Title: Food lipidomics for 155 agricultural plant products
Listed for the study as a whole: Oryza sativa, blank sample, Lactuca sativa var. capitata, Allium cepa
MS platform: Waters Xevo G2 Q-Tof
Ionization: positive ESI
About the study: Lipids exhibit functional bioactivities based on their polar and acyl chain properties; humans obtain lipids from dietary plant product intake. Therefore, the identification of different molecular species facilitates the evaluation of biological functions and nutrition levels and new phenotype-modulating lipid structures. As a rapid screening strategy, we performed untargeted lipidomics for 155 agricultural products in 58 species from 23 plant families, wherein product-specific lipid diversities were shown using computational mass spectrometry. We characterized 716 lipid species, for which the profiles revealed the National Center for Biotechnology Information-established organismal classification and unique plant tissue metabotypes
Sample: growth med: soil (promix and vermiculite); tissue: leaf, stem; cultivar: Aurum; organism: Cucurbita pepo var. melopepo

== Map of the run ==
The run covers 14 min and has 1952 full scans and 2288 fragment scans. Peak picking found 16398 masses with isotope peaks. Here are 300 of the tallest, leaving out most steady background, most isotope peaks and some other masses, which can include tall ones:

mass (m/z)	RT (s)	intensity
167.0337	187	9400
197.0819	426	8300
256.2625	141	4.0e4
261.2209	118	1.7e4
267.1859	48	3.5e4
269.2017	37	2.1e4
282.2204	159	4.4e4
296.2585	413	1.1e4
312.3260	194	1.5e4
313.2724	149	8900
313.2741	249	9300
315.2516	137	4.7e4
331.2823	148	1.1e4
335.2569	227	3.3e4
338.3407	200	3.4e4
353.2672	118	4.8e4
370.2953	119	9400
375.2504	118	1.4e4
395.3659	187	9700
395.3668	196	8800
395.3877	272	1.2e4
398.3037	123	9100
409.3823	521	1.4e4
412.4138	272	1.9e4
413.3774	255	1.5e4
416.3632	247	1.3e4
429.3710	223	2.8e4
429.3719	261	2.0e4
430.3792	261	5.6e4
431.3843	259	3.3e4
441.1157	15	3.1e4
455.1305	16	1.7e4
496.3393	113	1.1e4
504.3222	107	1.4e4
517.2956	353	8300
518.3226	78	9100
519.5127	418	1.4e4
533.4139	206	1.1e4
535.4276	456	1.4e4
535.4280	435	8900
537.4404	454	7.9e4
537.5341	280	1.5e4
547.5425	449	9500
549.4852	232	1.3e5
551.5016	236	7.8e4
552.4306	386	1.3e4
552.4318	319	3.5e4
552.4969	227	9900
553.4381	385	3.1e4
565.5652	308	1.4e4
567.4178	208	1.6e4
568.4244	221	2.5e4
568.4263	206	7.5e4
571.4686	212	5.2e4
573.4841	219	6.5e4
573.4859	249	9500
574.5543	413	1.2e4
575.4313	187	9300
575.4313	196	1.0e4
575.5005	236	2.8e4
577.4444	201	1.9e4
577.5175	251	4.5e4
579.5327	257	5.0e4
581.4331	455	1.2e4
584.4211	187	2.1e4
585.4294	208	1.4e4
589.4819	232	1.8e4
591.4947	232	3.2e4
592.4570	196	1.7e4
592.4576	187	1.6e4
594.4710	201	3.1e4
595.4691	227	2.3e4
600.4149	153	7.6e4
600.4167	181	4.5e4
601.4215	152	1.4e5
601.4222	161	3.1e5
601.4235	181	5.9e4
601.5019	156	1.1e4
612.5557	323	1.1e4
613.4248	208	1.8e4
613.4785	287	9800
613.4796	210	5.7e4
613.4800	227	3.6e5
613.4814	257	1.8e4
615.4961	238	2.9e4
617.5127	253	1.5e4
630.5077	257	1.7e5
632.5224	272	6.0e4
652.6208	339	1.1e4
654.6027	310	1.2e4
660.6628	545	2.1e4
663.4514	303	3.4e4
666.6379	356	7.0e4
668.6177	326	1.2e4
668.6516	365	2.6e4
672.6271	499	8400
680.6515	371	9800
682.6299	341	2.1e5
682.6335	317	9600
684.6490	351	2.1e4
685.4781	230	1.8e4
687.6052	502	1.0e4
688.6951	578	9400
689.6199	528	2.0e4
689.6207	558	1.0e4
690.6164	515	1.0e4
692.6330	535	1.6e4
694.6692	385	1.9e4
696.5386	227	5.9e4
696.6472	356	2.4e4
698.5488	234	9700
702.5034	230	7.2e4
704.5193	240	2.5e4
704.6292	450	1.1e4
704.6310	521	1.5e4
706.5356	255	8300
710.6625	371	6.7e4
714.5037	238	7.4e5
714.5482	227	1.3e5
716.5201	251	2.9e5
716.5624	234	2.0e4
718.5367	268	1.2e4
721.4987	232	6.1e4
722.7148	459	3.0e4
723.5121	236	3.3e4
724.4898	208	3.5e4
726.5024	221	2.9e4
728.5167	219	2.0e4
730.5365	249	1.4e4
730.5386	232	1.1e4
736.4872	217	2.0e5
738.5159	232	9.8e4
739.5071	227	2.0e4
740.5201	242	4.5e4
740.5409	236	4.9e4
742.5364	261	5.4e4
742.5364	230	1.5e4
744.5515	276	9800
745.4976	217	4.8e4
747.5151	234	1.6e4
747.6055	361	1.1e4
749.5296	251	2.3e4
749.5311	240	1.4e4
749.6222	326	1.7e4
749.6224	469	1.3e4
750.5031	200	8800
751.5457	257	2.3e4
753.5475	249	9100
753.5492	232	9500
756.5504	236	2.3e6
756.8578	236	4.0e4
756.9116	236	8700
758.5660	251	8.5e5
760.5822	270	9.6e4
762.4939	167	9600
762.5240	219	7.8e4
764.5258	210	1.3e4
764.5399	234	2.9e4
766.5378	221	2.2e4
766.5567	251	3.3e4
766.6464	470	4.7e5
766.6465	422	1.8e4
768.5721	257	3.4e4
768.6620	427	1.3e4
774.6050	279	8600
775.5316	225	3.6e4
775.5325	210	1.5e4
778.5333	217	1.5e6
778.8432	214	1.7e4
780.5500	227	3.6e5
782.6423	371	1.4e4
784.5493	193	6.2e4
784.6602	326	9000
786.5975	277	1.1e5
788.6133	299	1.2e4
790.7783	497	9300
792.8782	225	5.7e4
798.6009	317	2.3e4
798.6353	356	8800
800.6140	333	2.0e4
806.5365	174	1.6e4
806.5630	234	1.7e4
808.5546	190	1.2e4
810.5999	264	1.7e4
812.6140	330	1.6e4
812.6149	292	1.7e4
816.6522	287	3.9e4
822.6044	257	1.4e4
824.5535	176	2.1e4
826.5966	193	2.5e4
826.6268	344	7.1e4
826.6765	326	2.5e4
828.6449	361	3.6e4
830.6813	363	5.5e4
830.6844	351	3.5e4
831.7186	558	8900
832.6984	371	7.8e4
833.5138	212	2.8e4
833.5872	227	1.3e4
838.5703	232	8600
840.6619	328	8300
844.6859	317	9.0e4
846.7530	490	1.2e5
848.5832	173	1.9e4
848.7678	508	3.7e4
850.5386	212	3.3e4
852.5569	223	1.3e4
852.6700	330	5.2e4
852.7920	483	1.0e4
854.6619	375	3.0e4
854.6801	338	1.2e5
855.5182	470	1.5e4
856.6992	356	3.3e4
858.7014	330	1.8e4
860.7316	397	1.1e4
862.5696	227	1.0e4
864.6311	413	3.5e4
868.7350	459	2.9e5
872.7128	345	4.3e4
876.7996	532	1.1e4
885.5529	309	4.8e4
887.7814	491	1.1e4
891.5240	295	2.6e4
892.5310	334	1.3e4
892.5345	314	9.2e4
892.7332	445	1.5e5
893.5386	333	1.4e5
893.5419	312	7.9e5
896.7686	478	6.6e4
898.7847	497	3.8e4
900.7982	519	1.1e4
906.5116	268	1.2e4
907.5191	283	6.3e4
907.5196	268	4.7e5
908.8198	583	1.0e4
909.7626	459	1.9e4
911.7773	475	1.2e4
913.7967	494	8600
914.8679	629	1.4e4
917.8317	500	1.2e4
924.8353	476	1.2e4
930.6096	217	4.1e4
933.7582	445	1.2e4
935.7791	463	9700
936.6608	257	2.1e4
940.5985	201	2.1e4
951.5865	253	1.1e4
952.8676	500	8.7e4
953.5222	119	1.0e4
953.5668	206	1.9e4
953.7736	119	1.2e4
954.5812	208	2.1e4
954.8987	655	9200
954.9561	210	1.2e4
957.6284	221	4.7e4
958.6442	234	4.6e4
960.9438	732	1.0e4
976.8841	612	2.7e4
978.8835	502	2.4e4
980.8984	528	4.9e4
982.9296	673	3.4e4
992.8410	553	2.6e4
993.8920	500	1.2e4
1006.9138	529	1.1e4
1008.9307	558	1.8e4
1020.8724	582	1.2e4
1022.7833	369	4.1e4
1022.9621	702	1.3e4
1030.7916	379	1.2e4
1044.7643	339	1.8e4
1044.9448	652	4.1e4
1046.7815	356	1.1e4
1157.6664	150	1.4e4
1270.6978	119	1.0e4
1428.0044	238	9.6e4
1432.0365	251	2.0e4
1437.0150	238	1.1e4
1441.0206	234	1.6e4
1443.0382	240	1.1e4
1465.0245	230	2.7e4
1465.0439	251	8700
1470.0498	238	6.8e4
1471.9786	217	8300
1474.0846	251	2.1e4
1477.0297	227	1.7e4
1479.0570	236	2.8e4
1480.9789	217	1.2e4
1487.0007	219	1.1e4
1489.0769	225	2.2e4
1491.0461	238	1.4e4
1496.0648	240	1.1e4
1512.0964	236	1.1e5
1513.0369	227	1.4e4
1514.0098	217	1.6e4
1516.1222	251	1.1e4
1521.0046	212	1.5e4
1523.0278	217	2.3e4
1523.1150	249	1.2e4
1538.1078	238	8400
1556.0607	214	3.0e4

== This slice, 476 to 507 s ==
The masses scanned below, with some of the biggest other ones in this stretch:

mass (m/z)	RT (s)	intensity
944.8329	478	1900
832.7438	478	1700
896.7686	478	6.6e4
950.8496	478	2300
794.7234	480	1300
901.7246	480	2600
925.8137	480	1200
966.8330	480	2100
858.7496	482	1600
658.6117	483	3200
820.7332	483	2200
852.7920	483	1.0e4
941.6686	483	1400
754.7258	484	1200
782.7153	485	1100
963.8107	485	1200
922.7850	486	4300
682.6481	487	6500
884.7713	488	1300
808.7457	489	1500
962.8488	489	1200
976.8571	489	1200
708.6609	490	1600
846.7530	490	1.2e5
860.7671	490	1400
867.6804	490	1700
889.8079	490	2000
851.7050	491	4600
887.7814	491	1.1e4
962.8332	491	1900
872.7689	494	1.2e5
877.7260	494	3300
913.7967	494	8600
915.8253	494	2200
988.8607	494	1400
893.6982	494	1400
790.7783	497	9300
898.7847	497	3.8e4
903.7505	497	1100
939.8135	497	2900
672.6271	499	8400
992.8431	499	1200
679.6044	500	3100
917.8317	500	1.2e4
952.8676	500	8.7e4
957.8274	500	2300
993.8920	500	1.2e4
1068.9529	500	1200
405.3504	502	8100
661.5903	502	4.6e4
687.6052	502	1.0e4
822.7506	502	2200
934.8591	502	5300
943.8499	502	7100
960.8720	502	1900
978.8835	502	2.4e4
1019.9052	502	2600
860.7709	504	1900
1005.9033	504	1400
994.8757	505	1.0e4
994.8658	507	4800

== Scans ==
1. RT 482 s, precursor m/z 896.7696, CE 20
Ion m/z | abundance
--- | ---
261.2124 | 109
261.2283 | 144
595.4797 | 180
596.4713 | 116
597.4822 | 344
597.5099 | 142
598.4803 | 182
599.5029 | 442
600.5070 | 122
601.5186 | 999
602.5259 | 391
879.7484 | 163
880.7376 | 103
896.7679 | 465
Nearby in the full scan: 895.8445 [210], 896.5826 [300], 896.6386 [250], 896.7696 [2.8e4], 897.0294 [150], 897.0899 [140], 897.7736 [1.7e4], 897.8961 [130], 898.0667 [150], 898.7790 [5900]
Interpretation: [M+NH4]+ of TG 54:6, C57H98O6 (rule-based lipid annotation). Only the total of carbons and double bonds is known.
Annotated peaks: 596.4713: C38H62NO4+; 597.4822: C39H65O4+; 597.5099: C36H69O6+; 598.4803: C38H64NO4+; 599.5029: C39H67O4+; 601.5186: C39H69O4+; 879.7484: C57H99O6+; 880.7376: C56H98NO6+; 896.7679: C57H102NO6+ precursor

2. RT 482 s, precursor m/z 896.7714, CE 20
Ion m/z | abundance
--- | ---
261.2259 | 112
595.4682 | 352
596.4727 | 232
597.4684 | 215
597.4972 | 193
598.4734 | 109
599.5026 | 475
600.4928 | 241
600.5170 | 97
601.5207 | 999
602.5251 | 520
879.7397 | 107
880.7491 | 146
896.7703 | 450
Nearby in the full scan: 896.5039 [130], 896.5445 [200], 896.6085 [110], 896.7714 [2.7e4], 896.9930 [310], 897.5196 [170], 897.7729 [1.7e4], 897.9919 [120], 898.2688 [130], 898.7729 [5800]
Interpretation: Composition C57H102NO6+; not identified further. Likely class: Glycerolipids.
Annotated peaks: 595.4682: C39H63O4+; 596.4727: C38H62NO4+; 599.5026: C39H67O4+; 600.4928: C38H66NO4+; 600.5170: C35H70NO6+; 601.5207: C39H69O4+; 879.7397: C57H99O6+; 896.7703: C57H102NO6+ precursor

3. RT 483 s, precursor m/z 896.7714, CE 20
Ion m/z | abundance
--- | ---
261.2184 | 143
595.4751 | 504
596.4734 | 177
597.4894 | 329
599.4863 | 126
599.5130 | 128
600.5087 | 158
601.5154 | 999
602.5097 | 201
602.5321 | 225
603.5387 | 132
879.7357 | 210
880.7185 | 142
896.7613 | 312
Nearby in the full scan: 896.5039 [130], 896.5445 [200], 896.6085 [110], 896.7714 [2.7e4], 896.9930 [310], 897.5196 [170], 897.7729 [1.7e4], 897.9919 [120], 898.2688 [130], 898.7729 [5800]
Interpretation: Composition C57H102NO6+; not identified further. Likely class: Glycerolipids.
Annotated peaks: 261.2184: C18H29O+; 595.4751: C39H63O4+; 596.4734: C38H62NO4+; 597.4894: C39H65O4+; 601.5154: C39H69O4+; 602.5097: C38H68NO4+; 602.5321: C35H72NO6+; 603.5387: C39H71O4+; 879.7357: C57H99O6+; 896.7613: C57H102NO6+ precursor

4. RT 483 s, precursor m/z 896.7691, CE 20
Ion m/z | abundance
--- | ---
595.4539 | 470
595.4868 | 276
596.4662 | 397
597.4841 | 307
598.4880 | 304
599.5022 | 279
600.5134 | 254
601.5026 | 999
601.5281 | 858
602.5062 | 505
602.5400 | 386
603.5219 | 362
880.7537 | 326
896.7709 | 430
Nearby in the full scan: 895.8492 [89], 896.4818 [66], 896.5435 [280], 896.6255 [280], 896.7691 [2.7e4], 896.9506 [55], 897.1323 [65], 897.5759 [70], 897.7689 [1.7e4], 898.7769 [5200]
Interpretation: Composition C57H102NO6+; not identified further. Likely class: Glycerolipids.
Annotated peaks: 595.4868: C36H67O6+; 596.4662: C38H62NO4+; 597.4841: C39H65O4+; 598.4880: C38H64NO4+; 599.5022: C39H67O4+; 602.5400: C35H72NO6+; 896.7709: C57H102NO6+ precursor

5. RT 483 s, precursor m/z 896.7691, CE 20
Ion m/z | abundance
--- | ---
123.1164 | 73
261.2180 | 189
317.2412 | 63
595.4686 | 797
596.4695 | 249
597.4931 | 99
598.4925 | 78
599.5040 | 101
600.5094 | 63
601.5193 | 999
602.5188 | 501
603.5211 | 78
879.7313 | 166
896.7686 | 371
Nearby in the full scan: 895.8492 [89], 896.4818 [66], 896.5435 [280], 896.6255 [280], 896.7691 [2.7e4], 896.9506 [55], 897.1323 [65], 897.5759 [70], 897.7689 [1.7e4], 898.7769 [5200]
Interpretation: Composition C57H102NO6+; not identified further. Likely class: Glycerolipids.
Annotated peaks: 123.1164: C9H15+; 595.4686: C39H63O4+; 597.4931: C39H65O4+; 599.5040: C39H67O4+; 601.5193: C39H69O4+; 602.5188: C38H68NO4+; 896.7686: C57H102NO6+ precursor

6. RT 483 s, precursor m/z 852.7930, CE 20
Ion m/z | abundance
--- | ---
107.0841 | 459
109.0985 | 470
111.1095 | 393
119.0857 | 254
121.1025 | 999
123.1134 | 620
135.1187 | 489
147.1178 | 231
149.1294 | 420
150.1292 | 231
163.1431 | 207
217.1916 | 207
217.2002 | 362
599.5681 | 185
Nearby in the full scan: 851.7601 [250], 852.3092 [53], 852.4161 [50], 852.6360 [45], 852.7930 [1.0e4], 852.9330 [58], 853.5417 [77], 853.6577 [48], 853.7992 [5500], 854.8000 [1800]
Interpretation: Low-mass fragments fit 150.1292 C10H16N+. No formula scored well. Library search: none.

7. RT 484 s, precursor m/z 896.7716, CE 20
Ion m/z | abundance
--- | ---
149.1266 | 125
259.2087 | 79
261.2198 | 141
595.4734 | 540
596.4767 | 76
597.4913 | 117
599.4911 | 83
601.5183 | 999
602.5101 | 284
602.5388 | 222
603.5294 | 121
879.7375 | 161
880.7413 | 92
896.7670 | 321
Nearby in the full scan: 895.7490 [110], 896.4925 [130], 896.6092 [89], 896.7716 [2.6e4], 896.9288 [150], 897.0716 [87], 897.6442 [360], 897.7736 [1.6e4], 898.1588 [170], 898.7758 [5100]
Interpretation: Composition C57H102NO6+; not identified further. Likely class: Glycerolipids.
Annotated peaks: 261.2198: C18H29O+; 595.4734: C39H63O4+; 597.4913: C39H65O4+; 601.5183: C39H69O4+; 602.5101: C38H68NO4+; 602.5388: C35H72NO6+; 603.5294: C39H71O4+; 879.7375: C57H99O6+; 880.7413: C56H98NO6+; 896.7670: C57H102NO6+ precursor

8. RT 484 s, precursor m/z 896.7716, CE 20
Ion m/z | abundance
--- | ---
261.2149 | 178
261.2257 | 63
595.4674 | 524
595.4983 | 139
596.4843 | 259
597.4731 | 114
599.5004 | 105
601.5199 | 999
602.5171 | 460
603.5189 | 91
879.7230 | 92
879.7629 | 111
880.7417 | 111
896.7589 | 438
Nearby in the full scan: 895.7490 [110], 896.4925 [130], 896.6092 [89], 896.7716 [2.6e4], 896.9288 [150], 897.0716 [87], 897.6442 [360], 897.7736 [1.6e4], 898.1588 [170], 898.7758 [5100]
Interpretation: Composition C57H102NO6+; not identified further. Likely class: Glycerolipids.
Annotated peaks: 595.4674: C39H63O4+; 595.4983: C36H67O6+; 596.4843: C35H66NO6+; 599.5004: C39H67O4+; 601.5199: C39H69O4+; 602.5171: C38H68NO4+; 880.7417: C56H98NO6+

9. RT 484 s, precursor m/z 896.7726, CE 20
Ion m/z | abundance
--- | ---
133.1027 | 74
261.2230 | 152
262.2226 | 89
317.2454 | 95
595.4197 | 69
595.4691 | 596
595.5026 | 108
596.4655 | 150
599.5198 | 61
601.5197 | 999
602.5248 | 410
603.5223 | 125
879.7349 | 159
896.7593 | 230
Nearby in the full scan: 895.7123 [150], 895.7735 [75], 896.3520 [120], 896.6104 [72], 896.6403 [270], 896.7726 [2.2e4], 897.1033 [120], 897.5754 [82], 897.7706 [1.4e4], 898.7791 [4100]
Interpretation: triacylglycerol; TG 54:6; C57H98O6; [M+NH4]+.
Annotated peaks: 133.1027: C10H13+; 261.2230: C18H29O+; 317.2454: C21H33O2+; 595.4691: C39H63O4+; 595.5026: C40H67O3+; 596.4655: C38H62NO4+; 599.5198: C36H71O6+; 601.5197: C39H69O4+

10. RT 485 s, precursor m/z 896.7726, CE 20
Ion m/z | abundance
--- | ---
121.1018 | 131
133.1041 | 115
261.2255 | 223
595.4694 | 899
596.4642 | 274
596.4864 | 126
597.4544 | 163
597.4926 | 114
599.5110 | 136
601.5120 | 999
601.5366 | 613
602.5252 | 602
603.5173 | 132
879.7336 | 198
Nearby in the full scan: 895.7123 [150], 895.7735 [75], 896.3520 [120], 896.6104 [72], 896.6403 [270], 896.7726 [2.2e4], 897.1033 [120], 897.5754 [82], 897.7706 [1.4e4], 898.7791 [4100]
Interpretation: Composition C57H102NO6+; not identified further. Likely class: Glycerolipids. This scan alone may not settle the call.
Annotated peaks: 595.4694: C39H63O4+; 596.4642: C38H62NO4+; 596.4864: C35H66NO6+; 597.4544: C38H61O5+; 597.4926: C39H65O4+; 601.5366: C36H73O6+

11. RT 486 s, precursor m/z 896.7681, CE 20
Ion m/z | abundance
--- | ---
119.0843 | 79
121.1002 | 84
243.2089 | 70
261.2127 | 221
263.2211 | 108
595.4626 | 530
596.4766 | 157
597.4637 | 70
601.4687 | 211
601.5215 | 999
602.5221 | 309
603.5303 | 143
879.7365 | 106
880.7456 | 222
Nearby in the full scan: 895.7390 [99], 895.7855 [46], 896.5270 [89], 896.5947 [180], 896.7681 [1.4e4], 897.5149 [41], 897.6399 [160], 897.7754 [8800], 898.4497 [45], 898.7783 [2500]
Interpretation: Composition C57H102NO6+; not identified further. Likely class: Glycerolipids.
Annotated peaks: 119.0843: C9H11+; 243.2089: C18H27+; 263.2211: C14H31O4+; 601.5215: C39H69O4+; 603.5303: C39H71O4+; 879.7365: C57H99O6+; 880.7456: C56H98NO6+

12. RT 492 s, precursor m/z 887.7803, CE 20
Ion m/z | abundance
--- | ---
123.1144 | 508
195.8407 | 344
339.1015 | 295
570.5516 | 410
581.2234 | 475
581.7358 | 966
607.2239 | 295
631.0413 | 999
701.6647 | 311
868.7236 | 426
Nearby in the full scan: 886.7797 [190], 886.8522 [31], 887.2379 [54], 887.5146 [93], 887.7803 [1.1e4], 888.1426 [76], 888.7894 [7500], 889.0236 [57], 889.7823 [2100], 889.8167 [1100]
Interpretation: Composition C55H103N2O6+; not identified further. This ion alone may not settle the call. Some main peaks are unassigned, so the spectrum may be mixed.

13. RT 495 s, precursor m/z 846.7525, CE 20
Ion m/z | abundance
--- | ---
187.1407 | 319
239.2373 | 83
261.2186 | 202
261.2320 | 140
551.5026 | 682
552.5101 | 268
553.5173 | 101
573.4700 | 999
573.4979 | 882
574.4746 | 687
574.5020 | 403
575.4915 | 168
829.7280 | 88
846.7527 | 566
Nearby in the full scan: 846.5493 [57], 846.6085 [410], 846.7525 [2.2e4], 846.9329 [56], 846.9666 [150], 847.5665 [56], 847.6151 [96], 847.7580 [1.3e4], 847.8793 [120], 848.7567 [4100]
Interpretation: Best ion formula, uncertain: C53H100NO6+. Likely class: Glycerolipids.
Annotated peaks: 239.2373: C16H31O+; 261.2186: C18H29O+; 551.5026: C35H67O4+; 553.5173: C35H69O4+; 829.7280: C53H97O6+; 846.7527: C53H100NO6+ precursor

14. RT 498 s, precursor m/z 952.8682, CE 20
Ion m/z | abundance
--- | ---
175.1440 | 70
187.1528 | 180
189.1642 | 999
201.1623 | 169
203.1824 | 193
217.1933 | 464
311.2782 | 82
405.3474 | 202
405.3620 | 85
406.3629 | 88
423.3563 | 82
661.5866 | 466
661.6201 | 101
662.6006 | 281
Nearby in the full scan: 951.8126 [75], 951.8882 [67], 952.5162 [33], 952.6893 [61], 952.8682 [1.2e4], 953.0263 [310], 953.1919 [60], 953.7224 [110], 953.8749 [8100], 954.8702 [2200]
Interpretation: Best ion formula, uncertain: C62H114NO5+.
Ranked candidates for C62H110O5 [M+NH4]+: CCCCCCCCCCCCCCCC(=O)OC1CC2(C)C(O)CC3(C)C(=CCC4C5(C)CCC(OC(=O)CCCCCCCCCCCCCCC)C(C)(C)C5CCC43C)C2CC1(C)C: 10%; C=C(C)C1CCC2(COC(=O)CCCCCCCCCCCCCCC)CCC3(C)C(CCC4C5(C)CC(O)C(OC(=O)CCCCCCCCCCCCCCC)C(C)(C)C5CCC43C)C12: 6%; none of these: 84%
Annotated peaks: 189.1642: C14H21+; 201.1623: C15H21+; 217.1933: C16H25+; 405.3474: C30H45+; 661.6201: C43H81O4+

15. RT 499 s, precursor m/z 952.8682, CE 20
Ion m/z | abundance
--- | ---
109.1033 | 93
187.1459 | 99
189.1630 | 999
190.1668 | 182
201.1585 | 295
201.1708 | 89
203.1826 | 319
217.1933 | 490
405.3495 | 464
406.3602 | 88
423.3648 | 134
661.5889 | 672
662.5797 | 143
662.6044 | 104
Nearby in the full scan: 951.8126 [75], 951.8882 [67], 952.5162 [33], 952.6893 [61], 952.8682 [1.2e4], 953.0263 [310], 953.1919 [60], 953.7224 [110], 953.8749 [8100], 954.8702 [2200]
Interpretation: Best ion formula, uncertain: C62H114NO5+.
Ranked candidates for C62H110O5 [M+NH4]+: CCCCCCCCCCCCCCCC(=O)OC1CC2(C)C(O)CC3(C)C(=CCC4C5(C)CCC(OC(=O)CCCCCCCCCCCCCCC)C(C)(C)C5CCC43C)C2CC1(C)C: 10%; C=C(C)C1CCC2(COC(=O)CCCCCCCCCCCCCCC)CCC3(C)C(CCC4C5(C)CC(O)C(OC(=O)CCCCCCCCCCCCCCC)C(C)(C)C5CCC43C)C12: 6%; none of these: 84%
Annotated peaks: 189.1630: C14H21+; 217.1933: C16H25+; 405.3495: C30H45+; 423.3648: C30H47O+; 662.6044: C42H80NO4+

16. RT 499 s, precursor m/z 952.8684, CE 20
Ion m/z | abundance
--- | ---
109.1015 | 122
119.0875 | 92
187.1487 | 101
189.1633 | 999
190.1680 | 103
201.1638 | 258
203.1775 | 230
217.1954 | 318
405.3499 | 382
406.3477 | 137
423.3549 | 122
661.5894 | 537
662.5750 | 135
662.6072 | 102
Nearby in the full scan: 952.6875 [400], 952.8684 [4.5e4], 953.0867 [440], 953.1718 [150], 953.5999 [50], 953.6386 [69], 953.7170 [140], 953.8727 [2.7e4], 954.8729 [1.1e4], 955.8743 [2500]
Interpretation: Best ion formula, uncertain: C62H114NO5+.
Ranked candidates for C62H110O5 [M+NH4]+: CCCCCCCCCCCCCCCC(=O)OC1CC2(C)C(O)CC3(C)C(=CCC4C5(C)CCC(OC(=O)CCCCCCCCCCCCCCC)C(C)(C)C5CCC43C)C2CC1(C)C: 10%; C=C(C)C1CCC2(COC(=O)CCCCCCCCCCCCCCC)CCC3(C)C(CCC4C5(C)CC(O)C(OC(=O)CCCCCCCCCCCCCCC)C(C)(C)C5CCC43C)C12: 6%; none of these: 84%
Annotated peaks: 109.1015: C8H13+; 187.1487: C14H19+; 189.1633: C14H21+; 201.1638: C15H21+; 203.1775: C15H23+; 217.1954: C16H25+; 405.3499: C30H45+; 406.3477: C29H44N+; 662.5750: C41H76NO5+; 662.6072: C42H80NO4+

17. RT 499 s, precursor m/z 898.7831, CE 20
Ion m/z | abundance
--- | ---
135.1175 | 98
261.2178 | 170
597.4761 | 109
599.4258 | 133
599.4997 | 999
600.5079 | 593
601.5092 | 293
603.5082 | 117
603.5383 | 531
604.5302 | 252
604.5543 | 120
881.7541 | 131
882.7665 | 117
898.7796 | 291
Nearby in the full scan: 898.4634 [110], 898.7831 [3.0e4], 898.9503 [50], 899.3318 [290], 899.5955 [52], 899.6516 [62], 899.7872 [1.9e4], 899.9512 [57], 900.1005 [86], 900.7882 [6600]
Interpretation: Best ion formula, uncertain: C57H104NO6+.
Annotated peaks: 135.1175: C10H15+; 599.4997: C39H67O4+; 603.5383: C39H71O4+; 604.5302: C38H70NO4+; 604.5543: C35H74NO6+; 881.7541: C57H101O6+; 898.7796: C57H104NO6+ precursor

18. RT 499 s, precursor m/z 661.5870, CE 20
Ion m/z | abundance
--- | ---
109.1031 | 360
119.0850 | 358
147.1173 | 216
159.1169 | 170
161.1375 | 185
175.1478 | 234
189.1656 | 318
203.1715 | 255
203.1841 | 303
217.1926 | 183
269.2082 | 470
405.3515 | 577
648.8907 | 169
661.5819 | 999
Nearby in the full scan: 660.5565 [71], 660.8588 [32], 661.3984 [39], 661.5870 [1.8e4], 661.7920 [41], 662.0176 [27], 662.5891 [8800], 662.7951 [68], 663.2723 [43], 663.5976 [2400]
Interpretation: Low-mass fragments fit 147.1173 C11H15+. No formula scored well. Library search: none.

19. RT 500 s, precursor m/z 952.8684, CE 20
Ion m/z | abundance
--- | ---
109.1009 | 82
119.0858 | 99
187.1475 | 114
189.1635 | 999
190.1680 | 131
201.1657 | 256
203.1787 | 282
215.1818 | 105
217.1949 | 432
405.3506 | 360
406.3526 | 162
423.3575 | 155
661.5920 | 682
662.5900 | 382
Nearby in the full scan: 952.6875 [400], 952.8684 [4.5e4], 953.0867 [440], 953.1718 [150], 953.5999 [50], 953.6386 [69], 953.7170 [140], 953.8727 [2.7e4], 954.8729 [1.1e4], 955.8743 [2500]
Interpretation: Best ion formula, uncertain: C62H114NO5+.
Ranked candidates for C62H110O5 [M+NH4]+: CCCCCCCCCCCCCCCC(=O)OC1CC2(C)C(O)CC3(C)C(=CCC4C5(C)CCC(OC(=O)CCCCCCCCCCCCCCC)C(C)(C)C5CCC43C)C2CC1(C)C: 10%; C=C(C)C1CCC2(COC(=O)CCCCCCCCCCCCCCC)CCC3(C)C(CCC4C5(C)CC(O)C(OC(=O)CCCCCCCCCCCCCCC)C(C)(C)C5CCC43C)C12: 6%; none of these: 84%
Annotated peaks: 109.1009: C8H13+; 119.0858: C9H11+; 187.1475: C14H19+; 189.1635: C14H21+; 201.1657: C15H21+; 203.1787: C15H23+; 215.1818: C16H23+; 217.1949: C16H25+; 405.3506: C30H45+; 423.3575: C30H47O+

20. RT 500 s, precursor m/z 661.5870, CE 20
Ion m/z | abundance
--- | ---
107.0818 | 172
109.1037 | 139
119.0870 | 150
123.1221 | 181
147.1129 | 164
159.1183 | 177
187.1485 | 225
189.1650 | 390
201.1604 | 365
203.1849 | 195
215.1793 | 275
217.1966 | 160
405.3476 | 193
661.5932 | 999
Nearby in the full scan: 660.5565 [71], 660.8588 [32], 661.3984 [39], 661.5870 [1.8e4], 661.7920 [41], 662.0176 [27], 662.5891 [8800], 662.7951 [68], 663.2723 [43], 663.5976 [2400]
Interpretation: Candidate ion formulas, none certain: C41H77N2O4+, score 0.14. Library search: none.

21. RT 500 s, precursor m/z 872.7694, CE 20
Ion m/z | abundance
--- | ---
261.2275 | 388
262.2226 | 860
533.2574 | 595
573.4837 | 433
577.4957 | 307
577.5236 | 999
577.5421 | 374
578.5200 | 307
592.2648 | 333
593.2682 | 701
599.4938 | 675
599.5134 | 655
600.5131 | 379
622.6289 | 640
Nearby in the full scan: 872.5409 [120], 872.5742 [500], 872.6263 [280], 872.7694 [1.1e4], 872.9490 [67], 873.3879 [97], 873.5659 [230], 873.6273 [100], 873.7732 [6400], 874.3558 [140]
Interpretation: Best ion formula, uncertain: C55H102NO6+. Likely class: Glycerolipids.
Annotated peaks: 573.4837: C37H65O4+; 577.5236: C37H69O4+; 578.5200: C36H68NO4+; 622.6289: C44H80N+

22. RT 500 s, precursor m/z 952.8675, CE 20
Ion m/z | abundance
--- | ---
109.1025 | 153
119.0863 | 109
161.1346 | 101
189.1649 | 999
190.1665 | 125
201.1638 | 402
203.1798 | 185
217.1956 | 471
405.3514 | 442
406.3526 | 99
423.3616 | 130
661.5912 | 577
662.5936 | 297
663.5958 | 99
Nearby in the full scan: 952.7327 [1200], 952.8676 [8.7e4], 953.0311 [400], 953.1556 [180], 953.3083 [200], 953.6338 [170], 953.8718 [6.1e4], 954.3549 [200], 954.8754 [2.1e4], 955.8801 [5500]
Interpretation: Best ion formula, uncertain: C62H114NO5+.
Ranked candidates for C62H110O5 [M+NH4]+: CCCCCCCCCCCCCCCC(=O)OC1CC2(C)C(O)CC3(C)C(=CCC4C5(C)CCC(OC(=O)CCCCCCCCCCCCCCC)C(C)(C)C5CCC43C)C2CC1(C)C: 10%; C=C(C)C1CCC2(COC(=O)CCCCCCCCCCCCCCC)CCC3(C)C(CCC4C5(C)CC(O)C(OC(=O)CCCCCCCCCCCCCCC)C(C)(C)C5CCC43C)C12: 6%; none of these: 84%
Annotated peaks: 109.1025: C8H13+; 119.0863: C9H11+; 189.1649: C14H21+; 201.1638: C15H21+; 203.1798: C15H23+; 217.1956: C16H25+; 405.3514: C30H45+; 423.3616: C30H47O+

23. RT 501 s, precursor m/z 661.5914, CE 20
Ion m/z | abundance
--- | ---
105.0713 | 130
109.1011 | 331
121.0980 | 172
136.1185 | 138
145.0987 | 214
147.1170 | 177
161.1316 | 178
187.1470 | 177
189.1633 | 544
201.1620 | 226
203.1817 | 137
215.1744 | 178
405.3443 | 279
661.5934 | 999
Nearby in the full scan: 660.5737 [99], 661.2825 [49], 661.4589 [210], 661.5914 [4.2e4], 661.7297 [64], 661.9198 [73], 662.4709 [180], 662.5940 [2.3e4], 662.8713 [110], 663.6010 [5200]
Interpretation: No formula scored well. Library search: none.

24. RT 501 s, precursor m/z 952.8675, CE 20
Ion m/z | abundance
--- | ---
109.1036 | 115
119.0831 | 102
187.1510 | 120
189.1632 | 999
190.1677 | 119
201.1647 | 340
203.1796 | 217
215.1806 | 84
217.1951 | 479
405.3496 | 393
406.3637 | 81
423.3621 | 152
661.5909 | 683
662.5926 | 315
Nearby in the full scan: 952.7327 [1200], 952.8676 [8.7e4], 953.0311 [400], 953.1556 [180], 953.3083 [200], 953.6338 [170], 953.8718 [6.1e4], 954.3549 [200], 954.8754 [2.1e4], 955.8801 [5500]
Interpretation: Best ion formula, uncertain: C62H114NO5+.
Ranked candidates for C62H110O5 [M+NH4]+: CCCCCCCCCCCCCCCC(=O)OC1CC2(C)C(O)CC3(C)C(=CCC4C5(C)CCC(OC(=O)CCCCCCCCCCCCCCC)C(C)(C)C5CCC43C)C2CC1(C)C: 10%; C=C(C)C1CCC2(COC(=O)CCCCCCCCCCCCCCC)CCC3(C)C(CCC4C5(C)CC(O)C(OC(=O)CCCCCCCCCCCCCCC)C(C)(C)C5CCC43C)C12: 6%; none of these: 84%
Annotated peaks: 189.1632: C14H21+; 201.1647: C15H21+; 203.1796: C15H23+; 215.1806: C16H23+; 217.1951: C16H25+; 405.3496: C30H45+; 406.3637: C26H48NO2+; 423.3621: C30H47O+

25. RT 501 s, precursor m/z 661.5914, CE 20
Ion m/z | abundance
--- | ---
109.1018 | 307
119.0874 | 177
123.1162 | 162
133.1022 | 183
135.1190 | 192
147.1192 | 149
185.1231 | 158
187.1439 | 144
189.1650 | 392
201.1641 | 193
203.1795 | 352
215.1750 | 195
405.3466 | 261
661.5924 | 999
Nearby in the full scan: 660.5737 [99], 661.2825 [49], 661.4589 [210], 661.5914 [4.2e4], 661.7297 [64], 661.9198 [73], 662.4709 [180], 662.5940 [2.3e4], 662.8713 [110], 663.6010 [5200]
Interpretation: Low-mass fragments fit 109.1018 C8H13+. No formula scored well. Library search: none.

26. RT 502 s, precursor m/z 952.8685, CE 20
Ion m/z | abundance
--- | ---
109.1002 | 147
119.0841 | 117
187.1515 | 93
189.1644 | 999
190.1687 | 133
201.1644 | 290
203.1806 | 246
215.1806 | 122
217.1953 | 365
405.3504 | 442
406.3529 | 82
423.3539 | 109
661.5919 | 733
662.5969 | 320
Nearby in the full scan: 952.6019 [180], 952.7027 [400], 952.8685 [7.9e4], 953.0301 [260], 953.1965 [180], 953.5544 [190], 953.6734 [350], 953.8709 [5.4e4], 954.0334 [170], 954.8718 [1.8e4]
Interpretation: Best ion formula, uncertain: C62H114NO5+.
Ranked candidates for C62H110O5 [M+NH4]+: CCCCCCCCCCCCCCCC(=O)OC1CC2(C)C(O)CC3(C)C(=CCC4C5(C)CCC(OC(=O)CCCCCCCCCCCCCCC)C(C)(C)C5CCC43C)C2CC1(C)C: 10%; C=C(C)C1CCC2(COC(=O)CCCCCCCCCCCCCCC)CCC3(C)C(CCC4C5(C)CC(O)C(OC(=O)CCCCCCCCCCCCCCC)C(C)(C)C5CCC43C)C12: 6%; none of these: 84%
Annotated peaks: 109.1002: C8H13+; 119.0841: C9H11+; 189.1644: C14H21+; 201.1644: C15H21+; 203.1806: C15H23+; 215.1806: C16H23+; 217.1953: C16H25+; 405.3504: C30H45+

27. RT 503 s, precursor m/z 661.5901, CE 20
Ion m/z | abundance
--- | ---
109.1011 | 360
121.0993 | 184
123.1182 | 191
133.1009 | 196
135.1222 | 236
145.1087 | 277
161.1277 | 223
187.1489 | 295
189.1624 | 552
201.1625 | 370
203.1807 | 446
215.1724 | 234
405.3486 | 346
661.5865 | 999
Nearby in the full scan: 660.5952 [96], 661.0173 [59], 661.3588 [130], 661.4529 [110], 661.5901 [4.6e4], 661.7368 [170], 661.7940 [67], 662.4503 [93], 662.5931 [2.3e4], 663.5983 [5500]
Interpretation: Low-mass fragments fit 123.1182 C9H15+. No formula scored well. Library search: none.

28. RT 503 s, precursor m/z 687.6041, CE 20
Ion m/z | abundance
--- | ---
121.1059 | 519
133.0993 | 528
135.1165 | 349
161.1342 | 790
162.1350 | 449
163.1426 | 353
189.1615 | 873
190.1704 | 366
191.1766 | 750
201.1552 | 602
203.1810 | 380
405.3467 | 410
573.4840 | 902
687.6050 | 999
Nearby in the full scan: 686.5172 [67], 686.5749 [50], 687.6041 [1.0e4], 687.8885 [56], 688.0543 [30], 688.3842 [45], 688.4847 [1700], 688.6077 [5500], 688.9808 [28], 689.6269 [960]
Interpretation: Low-mass fragments fit 163.1426 C7H19N2O2+. No formula scored well. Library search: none.

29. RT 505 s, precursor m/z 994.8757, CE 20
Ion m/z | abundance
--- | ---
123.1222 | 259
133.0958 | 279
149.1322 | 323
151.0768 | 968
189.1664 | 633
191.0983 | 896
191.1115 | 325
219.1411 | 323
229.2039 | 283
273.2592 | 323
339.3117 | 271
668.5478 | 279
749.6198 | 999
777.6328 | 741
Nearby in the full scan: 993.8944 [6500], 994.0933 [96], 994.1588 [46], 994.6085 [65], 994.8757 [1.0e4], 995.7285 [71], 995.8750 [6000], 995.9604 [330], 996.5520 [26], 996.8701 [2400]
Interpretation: Best ion formula, uncertain: C64H116NO6+. Some main peaks are unassigned, so the spectrum may be mixed.

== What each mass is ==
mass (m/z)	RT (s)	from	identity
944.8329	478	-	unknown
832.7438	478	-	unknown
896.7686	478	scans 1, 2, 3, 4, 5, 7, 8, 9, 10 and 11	TG 54:6, C57H98O6 [M+NH4]+
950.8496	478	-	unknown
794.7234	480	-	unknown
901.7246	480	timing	probably [M+Na]+ of the molecule that gives 896.7686 (TG 54:6)
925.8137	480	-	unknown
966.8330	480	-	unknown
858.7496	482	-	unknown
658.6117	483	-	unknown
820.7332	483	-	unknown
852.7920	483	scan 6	unknown
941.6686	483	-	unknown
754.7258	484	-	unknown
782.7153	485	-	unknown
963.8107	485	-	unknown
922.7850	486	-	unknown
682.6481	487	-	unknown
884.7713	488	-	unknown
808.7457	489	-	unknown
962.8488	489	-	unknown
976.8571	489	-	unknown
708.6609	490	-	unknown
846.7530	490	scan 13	tentatively C53H100NO6+, which with 851.7050 and 867.6804 fits [M+NH4]+ of C53H96O6
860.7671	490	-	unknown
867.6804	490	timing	probably [M+K]+ of the molecule that gives 846.7530 (tentatively C53H96O6)
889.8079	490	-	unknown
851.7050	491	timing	probably [M+Na]+ of the molecule that gives 846.7530 (tentatively C53H96O6)
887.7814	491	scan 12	probably C55H103N2O6+ (the spectrum may be mixed)
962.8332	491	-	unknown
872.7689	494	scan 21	tentatively C55H102NO6+, which with 877.7260 and 893.6982 fits [M+NH4]+ of C55H98O6
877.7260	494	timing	probably [M+Na]+ of the molecule that gives 872.7689 (tentatively C55H98O6)
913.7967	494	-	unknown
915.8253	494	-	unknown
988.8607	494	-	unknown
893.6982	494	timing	probably [M+K]+ of the molecule that gives 872.7689 (tentatively C55H98O6)
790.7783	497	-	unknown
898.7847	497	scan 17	tentatively C57H104NO6+
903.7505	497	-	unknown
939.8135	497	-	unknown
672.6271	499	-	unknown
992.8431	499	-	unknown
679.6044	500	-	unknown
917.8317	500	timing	probably [M+H-H2O]+ of the molecule that gives 952.8676 (tentatively C62H110O5)
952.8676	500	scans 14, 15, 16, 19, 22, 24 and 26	tentatively C62H114NO5+, which with 957.8274, 917.8317 and 405.3504 fits [M+NH4]+ of C62H110O5
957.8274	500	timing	probably [M+Na]+ of the molecule that gives 952.8676 (tentatively C62H110O5)
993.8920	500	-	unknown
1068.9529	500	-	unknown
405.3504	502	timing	probably an in-source fragment of the molecule that gives 952.8676 (tentatively C62H110O5)
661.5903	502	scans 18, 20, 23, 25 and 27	unknown
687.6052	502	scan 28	unknown
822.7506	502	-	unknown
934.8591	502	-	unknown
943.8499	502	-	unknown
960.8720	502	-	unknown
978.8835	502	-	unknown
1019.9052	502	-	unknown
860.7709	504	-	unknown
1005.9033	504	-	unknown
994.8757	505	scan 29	tentatively C64H116NO6+ (the spectrum may be mixed)
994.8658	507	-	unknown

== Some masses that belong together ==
- At 478 s, 2 masses probably come from one molecule, TG 54:6 (C57H98O6): 896.7686 [M+NH4]+ and 901.7246 [M+Na]+.
- At 490 s, 3 masses probably come from one molecule, C53H96O6: 846.7530 [M+NH4]+, 851.7050 [M+Na]+ and 867.6804 [M+K]+.
- At 494 s, 3 masses probably come from one molecule, C55H98O6: 872.7689 [M+NH4]+, 877.7260 [M+Na]+ and 893.6982 [M+K]+.
- At 500 s, 4 masses probably come from one molecule, C62H110O5: 952.8676 [M+NH4]+, 957.8274 [M+Na]+, 917.8317 [M+H-H2O]+ and 405.3504 fragment.